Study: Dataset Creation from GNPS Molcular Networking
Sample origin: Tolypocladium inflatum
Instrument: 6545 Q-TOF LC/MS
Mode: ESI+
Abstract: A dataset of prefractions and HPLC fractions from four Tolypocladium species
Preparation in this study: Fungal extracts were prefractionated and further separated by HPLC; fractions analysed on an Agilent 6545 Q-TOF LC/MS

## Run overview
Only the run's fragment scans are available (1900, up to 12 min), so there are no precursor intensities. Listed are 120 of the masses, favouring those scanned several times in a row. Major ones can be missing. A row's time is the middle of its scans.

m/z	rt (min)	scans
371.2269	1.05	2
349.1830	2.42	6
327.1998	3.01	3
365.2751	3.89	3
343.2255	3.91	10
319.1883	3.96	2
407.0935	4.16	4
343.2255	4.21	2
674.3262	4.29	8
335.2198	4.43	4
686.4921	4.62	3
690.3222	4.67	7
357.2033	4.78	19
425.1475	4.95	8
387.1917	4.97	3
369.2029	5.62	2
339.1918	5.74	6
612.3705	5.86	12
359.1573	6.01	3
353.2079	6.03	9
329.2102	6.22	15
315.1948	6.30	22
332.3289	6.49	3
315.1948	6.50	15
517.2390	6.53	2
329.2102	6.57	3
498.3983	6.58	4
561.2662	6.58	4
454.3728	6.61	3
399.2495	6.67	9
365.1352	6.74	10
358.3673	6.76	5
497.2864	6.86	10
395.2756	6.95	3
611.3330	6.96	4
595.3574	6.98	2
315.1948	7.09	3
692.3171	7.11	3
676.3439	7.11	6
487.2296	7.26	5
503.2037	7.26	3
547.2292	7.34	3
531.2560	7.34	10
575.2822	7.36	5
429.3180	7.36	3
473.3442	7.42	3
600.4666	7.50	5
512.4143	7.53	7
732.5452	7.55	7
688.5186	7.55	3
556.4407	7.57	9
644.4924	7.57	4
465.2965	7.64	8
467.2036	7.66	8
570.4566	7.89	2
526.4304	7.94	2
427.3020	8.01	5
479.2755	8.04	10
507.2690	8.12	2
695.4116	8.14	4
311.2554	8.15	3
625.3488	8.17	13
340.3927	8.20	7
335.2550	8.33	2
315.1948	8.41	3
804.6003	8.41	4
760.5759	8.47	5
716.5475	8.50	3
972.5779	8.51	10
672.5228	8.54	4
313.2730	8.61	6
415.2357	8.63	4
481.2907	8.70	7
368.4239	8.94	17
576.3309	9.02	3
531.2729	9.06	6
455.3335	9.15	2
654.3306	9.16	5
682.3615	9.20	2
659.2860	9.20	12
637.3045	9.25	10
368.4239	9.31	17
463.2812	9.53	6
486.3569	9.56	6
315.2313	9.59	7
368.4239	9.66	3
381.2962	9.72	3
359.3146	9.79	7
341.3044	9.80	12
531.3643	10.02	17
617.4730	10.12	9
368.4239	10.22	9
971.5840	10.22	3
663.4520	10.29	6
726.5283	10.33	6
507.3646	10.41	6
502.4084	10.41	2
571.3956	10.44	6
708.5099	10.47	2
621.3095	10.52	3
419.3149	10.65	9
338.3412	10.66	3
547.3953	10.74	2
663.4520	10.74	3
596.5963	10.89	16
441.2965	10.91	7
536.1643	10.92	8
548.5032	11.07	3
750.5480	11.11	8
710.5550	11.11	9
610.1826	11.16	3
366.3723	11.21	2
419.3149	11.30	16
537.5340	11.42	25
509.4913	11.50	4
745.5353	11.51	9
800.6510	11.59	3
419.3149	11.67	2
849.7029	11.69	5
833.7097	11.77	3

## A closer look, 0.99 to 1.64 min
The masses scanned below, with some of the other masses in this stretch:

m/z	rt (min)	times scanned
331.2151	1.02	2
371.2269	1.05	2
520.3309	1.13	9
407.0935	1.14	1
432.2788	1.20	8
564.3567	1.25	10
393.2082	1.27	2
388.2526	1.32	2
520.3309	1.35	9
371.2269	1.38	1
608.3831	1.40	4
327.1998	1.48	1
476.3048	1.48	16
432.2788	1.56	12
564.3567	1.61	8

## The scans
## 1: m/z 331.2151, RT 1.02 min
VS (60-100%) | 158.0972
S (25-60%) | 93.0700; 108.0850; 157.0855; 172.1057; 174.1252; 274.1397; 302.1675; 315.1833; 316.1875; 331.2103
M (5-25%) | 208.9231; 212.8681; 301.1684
Best ion formula, uncertain: C23H27N2+. This scan alone may not settle the call. Much of the strong signal is not assigned to this ion.

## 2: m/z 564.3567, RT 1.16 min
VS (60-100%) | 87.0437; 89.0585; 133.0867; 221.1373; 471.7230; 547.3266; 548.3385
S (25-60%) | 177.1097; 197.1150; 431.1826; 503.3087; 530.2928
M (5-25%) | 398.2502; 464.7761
[M+NH4]+ of C24H50O13, probably dodecaethylene glycol, OCCOCCOCCOCCOCCOCCOCCOCCOCCOCCOCCOCCO.

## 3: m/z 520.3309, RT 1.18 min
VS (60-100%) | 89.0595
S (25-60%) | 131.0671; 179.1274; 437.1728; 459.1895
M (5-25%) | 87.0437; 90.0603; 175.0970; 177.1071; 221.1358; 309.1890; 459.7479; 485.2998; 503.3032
[M+NH4]+ of C22H46O12, probably undecaethylene glycol, OCCOCCOCCOCCOCCOCCOCCOCCOCCOCCOCCO. Likely class: Organooxygen compounds.
Chance of each structure for C22H46O12 [M+NH4]+: 0.87 undecaethylene glycol, OCCOCCOCCOCCOCCOCCOCCOCCOCCOCCOCCO; 0.13 not listed
Annotated peaks: 503.3032: C22H47O12+ loss of NH3; 179.1274: C8H19O4+; 175.0970: C8H15O4+; 89.0595: C4H9O2+; 87.0437: C4H7O2+

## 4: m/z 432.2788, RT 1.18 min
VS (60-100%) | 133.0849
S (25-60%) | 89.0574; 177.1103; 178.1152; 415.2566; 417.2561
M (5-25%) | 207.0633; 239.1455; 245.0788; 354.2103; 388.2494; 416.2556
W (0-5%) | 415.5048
Best ion formula, uncertain: C18H42NO10+. This scan alone may not settle the call.

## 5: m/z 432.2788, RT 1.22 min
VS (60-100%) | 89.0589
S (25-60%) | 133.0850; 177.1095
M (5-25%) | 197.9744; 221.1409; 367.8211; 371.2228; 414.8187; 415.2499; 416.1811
Best ion formula, uncertain: C18H42NO10+. This scan alone may not settle the call.
Annotated peaks: 133.0850: C6H13O3+; 89.0589: C4H9O2+

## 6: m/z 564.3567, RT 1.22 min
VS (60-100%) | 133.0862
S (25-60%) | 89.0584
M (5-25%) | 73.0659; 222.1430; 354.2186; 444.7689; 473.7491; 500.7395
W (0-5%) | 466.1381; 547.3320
[M+NH4]+ of C24H50O13, probably dodecaethylene glycol, OCCOCCOCCOCCOCCOCCOCCOCCOCCOCCOCCOCCO. Likely class: Organooxygen compounds.
Chance of each structure for C24H50O13 [M+NH4]+: 0.75 dodecaethylene glycol, OCCOCCOCCOCCOCCOCCOCCOCCOCCOCCOCCOCCO; 0.04 OCCOCCOCCOCCOCCOCCCCOCCOCCOCCOCCOCCOO; 0.21 not listed
Annotated peaks: 133.0862: C6H13O3+

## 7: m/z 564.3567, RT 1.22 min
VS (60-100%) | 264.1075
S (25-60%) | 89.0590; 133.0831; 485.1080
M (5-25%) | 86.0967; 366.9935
Best ion formula, uncertain: C24H54NO13+.
Annotated peaks: 264.1075: C10H18NO7+; 89.0590: C4H9O2+

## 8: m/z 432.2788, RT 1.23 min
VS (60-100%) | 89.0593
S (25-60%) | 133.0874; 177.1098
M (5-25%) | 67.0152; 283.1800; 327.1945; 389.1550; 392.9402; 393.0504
Best ion formula, uncertain: C18H42NO10+. This scan alone may not settle the call.
Annotated peaks: 133.0874: C9H11N+•; 89.0593: C4H9O2+

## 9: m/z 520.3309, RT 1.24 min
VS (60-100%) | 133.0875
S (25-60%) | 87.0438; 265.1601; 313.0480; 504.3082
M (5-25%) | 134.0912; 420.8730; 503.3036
Best ion formula, uncertain: C22H50NO12+. Likely class: Organooxygen compounds.
Annotated peaks: 503.3036: C22H47O12+ loss of NH3; 87.0438: C4H7O2+

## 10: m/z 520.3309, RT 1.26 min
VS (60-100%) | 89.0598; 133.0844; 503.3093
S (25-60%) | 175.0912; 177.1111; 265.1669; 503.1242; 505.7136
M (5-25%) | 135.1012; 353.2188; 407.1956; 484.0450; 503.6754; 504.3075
Composition C22H50NO12+; not identified further. This scan alone may not settle the call.

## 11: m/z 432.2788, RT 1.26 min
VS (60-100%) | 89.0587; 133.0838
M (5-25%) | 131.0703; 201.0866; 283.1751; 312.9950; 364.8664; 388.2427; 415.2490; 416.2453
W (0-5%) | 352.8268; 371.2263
[M+NH4]+ of C18H38O10, probably Nonaethylene glycol, OCCOCCOCCOCCOCCOCCOCCOCCOCCO. Likely class: Organooxygen compounds. This scan alone may not settle the call.
Chance of each structure for C18H38O10 [M+NH4]+: 0.71 Nonaethylene glycol, OCCOCCOCCOCCOCCOCCOCCOCCOCCO; 0.29 not listed
Annotated peaks: 283.1751: C12H27O7+; 131.0703: C6H11O3+; 89.0587: C4H9O2+

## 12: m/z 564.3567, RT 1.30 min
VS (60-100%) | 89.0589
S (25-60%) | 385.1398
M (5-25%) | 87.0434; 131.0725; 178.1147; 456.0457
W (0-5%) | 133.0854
[M+NH4]+ of C24H50O13; a weak lead is dodecaethylene glycol, OCCOCCOCCOCCOCCOCCOCCOCCOCCOCCOCCOCCO or something close to it.
Chance of each structure for C24H50O13 [M+NH4]+: 0.27 dodecaethylene glycol, OCCOCCOCCOCCOCCOCCOCCOCCOCCOCCOCCOCCO; 0.73 not listed
Annotated peaks: 133.0854: C6H13O3+; 89.0589: C4H9O2+; 87.0434: C4H7O2+

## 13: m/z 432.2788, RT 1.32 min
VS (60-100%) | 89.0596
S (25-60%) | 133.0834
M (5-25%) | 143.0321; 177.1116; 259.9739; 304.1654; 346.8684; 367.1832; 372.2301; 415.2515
[M+NH4]+ of C18H38O10, probably Nonaethylene glycol, OCCOCCOCCOCCOCCOCCOCCOCCOCCO. Likely class: Organooxygen compounds. This scan alone may not settle the call.
Chance of each structure for C18H38O10 [M+NH4]+: 0.72 Nonaethylene glycol, OCCOCCOCCOCCOCCOCCOCCOCCOCCO; 0.28 not listed
Annotated peaks: 415.2515: C18H39O10+ loss of NH3; 177.1116: C8H17O4+; 89.0596: C4H9O2+

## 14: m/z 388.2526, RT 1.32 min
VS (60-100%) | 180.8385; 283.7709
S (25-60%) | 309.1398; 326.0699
Composition C16H38NO9+; not identified further. This scan alone may not settle the call. Much of the strong signal is not assigned to this ion.

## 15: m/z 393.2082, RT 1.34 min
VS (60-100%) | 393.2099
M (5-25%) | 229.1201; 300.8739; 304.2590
Best ion formula, uncertain: C16H34NaO9+. This scan alone may not settle the call.

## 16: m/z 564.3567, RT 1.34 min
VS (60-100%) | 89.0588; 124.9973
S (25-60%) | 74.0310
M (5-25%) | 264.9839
Tentatively dodecaethylene glycol, OCCOCCOCCOCCOCCOCCOCCOCCOCCOCCOCCOCCO (C24H50O13, [M+NH4]+).

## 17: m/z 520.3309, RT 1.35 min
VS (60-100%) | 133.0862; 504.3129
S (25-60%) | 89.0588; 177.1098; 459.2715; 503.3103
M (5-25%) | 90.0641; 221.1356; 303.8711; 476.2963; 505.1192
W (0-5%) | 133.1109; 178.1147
Composition C22H50NO12+; not identified further. This scan alone may not settle the call.

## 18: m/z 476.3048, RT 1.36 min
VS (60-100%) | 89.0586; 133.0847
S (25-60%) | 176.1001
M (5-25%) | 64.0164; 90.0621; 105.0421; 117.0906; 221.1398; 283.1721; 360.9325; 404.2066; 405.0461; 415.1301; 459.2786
Best ion formula, uncertain: C20H46NO11+.

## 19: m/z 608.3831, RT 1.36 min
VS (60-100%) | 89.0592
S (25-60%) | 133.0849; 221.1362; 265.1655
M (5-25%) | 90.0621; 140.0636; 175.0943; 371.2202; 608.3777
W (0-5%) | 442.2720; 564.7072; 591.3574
[M+NH4]+ of C26H54O14, probably HO-PEG13-OH, OCCOCCOCCOCCOCCOCCOCCOCCOCCOCCOCCOCCOCCO.
Chance of each structure for C26H54O14 [M+NH4]+: 0.83 HO-PEG13-OH, OCCOCCOCCOCCOCCOCCOCCOCCOCCOCCOCCOCCOCCO; 0.17 not listed
Annotated peaks: 608.3777: C26H58NO14+ (precursor); 591.3574: C26H55O14+ loss of NH3; 265.1655: C12H25O6+; 133.0849: C6H13O3+; 89.0592: C4H9O2+

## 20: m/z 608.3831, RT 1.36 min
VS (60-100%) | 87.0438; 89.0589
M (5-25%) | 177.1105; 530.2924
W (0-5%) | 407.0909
Tentatively HO-PEG13-OH, OCCOCCOCCOCCOCCOCCOCCOCCOCCOCCOCCOCCOCCO (C26H54O14, [M+NH4]+). Likely class: Organooxygen compounds.
Chance of each structure for C26H54O14 [M+NH4]+: 0.65 HO-PEG13-OH, OCCOCCOCCOCCOCCOCCOCCOCCOCCOCCOCCOCCOCCO; 0.35 not listed
Annotated peaks: 89.0589: C4H9O2+; 87.0438: C4H7O2+

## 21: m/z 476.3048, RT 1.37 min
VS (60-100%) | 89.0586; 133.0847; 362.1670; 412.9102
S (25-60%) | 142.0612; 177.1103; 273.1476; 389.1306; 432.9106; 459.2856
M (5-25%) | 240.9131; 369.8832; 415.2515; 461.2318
Best ion formula, uncertain: C20H46NO11+.

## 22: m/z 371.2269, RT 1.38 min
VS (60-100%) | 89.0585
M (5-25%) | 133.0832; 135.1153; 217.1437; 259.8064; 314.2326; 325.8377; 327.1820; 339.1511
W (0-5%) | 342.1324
Composition C16H35O9+; not identified further. This ion alone may not settle the call.

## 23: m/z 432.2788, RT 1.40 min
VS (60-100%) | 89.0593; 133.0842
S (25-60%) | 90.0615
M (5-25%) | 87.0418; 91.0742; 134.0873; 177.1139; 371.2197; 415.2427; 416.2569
Composition C18H42NO10+; not identified further. Likely class: Organooxygen compounds. This scan alone may not settle the call.
Annotated peaks: 177.1139: C11H15NO+•; 91.0742: C4H11O2+; 89.0593: C4H9O2+

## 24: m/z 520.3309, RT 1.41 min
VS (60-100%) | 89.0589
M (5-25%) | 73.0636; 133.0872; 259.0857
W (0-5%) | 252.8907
Tentatively undecaethylene glycol, OCCOCCOCCOCCOCCOCCOCCOCCOCCOCCOCCO (C22H46O12, [M+NH4]+). Likely class: Organooxygen compounds. This scan alone may not settle the call.
Chance of each structure for C22H46O12 [M+NH4]+: 0.61 undecaethylene glycol, OCCOCCOCCOCCOCCOCCOCCOCCOCCOCCOCCO; 0.39 not listed
Annotated peaks: 89.0589: C4H9O2+

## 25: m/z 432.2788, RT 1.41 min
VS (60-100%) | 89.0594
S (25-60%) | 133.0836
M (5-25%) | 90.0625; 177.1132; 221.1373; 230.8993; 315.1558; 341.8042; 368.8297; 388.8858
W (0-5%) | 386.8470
[M+NH4]+ of C18H38O10, probably Nonaethylene glycol, OCCOCCOCCOCCOCCOCCOCCOCCOCCO. Likely class: Organooxygen compounds. This scan alone may not settle the call.
Chance of each structure for C18H38O10 [M+NH4]+: 0.72 Nonaethylene glycol, OCCOCCOCCOCCOCCOCCOCCOCCOCCO; 0.28 not listed
Annotated peaks: 221.1373: C10H21O5+; 89.0594: C4H9O2+

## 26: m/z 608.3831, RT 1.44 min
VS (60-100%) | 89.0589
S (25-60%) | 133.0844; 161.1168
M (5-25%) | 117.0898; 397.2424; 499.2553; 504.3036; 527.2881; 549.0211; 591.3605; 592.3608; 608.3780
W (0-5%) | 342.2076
[M+NH4]+ of C26H54O14, probably HO-PEG13-OH, OCCOCCOCCOCCOCCOCCOCCOCCOCCOCCOCCOCCOCCO.
Chance of each structure for C26H54O14 [M+NH4]+: 0.87 HO-PEG13-OH, OCCOCCOCCOCCOCCOCCOCCOCCOCCOCCOCCOCCOCCO; 0.13 not listed
Annotated peaks: 608.3780: C26H58NO14+ (precursor); 591.3605: C26H55O14+ loss of NH3; 504.3036: C21H46NO12+; 161.1168: C8H17O3+; 117.0898: C6H13O2+; 89.0589: C4H9O2+

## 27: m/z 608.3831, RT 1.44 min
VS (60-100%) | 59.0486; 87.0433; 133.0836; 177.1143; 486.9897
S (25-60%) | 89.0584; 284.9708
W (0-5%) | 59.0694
Best ion formula, uncertain: C26H58NO14+.
Annotated peaks: 177.1143: C11H15NO+•; 87.0433: C4H7O2+; 59.0486: C3H7O+

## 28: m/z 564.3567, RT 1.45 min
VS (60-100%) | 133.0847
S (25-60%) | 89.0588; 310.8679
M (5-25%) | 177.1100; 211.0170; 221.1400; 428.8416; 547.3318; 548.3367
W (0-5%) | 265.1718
[M+NH4]+ of C24H50O13, probably dodecaethylene glycol, OCCOCCOCCOCCOCCOCCOCCOCCOCCOCCOCCOCCO. This scan alone may not settle the call.
Chance of each structure for C24H50O13 [M+NH4]+: 0.79 dodecaethylene glycol, OCCOCCOCCOCCOCCOCCOCCOCCOCCOCCOCCOCCO; 0.03 COC(COCCOCCOCCOCCOCCOCCOCCOCCOCCOCCO)OC; 0.18 not listed
Annotated peaks: 547.3318: C24H51O13+ loss of NH3; 221.1400: C13H19NO2+•; 133.0847: C6H13O3+; 89.0588: C4H9O2+

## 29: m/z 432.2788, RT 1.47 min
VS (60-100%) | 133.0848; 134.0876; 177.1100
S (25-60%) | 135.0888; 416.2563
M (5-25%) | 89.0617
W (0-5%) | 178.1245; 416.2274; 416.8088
Composition C18H42NO10+; not identified further. This scan alone may not settle the call. Much of the strong signal is not assigned to this ion.

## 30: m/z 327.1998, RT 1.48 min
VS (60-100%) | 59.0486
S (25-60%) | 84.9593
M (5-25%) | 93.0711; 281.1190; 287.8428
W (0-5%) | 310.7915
[M+H]+ of C14H30O8; a weak lead is heptaethylene glycol, OCCOCCOCCOCCOCCOCCOCCO or something close to it. This scan alone may not settle the call.
Chance of each structure for C14H30O8 [M+H]+: 0.35 heptaethylene glycol, OCCOCCOCCOCCOCCOCCOCCO; 0.65 not listed
Annotated peaks: 59.0486: C3H7O+

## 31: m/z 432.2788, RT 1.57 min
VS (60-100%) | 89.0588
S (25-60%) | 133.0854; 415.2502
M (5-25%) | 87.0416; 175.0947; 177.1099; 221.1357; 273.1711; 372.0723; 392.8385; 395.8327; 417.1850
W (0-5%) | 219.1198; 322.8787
Best ion formula, uncertain: C18H42NO10+. This scan alone may not settle the call.

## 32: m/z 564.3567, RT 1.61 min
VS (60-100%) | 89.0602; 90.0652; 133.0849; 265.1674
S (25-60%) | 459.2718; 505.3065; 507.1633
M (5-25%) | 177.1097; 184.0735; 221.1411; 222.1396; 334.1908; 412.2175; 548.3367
Best ion formula, uncertain: C24H54NO13+. Likely class: Organooxygen compounds.
Annotated peaks: 265.1674: C15H23NO3+•; 222.1396: C17H18+•; 221.1411: C13H19NO2+•; 133.0849: C6H13O3+; 89.0602: C4H9O2+

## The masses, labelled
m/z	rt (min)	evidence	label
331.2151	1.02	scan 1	tentatively C23H27N2+ (the spectrum may be mixed)
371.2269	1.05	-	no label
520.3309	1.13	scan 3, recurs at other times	likely undecaethylene glycol, C22H46O12 [M+NH4]+, usually a lab contaminant (perhaps background, or a peak's tail)
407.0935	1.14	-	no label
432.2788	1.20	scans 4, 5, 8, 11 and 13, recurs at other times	likely Nonaethylene glycol, C18H38O10 [M+NH4]+, usually a lab contaminant (perhaps background, or a peak's tail)
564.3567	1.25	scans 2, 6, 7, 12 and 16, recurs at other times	likely dodecaethylene glycol, C24H50O13 [M+NH4]+, usually a lab contaminant (perhaps background, or a peak's tail)
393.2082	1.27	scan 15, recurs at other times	tentatively C16H34NaO9+ (perhaps background, or a peak's tail)
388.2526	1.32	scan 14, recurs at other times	probably C16H38NO9+ (the spectrum may be mixed) (perhaps background, or a peak's tail)
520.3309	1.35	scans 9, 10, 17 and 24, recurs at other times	tentatively undecaethylene glycol, C22H46O12 [M+NH4]+, usually a lab contaminant (perhaps background, or a peak's tail)
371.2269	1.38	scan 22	probably C16H35O9+
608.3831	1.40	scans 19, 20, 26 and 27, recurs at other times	likely HO-PEG13-OH, C26H54O14 [M+NH4]+, usually a lab contaminant (perhaps background, or a peak's tail)
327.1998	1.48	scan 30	tentatively heptaethylene glycol or an isomer, C14H30O8 [M+H]+, usually a lab contaminant
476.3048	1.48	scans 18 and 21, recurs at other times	tentatively C20H46NO11+ (perhaps background, or a peak's tail)
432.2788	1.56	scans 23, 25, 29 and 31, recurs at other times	likely Nonaethylene glycol, C18H38O10 [M+NH4]+, usually a lab contaminant (perhaps background, or a peak's tail)
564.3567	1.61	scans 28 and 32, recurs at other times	likely dodecaethylene glycol, C24H50O13 [M+NH4]+, usually a lab contaminant (perhaps background, or a peak's tail)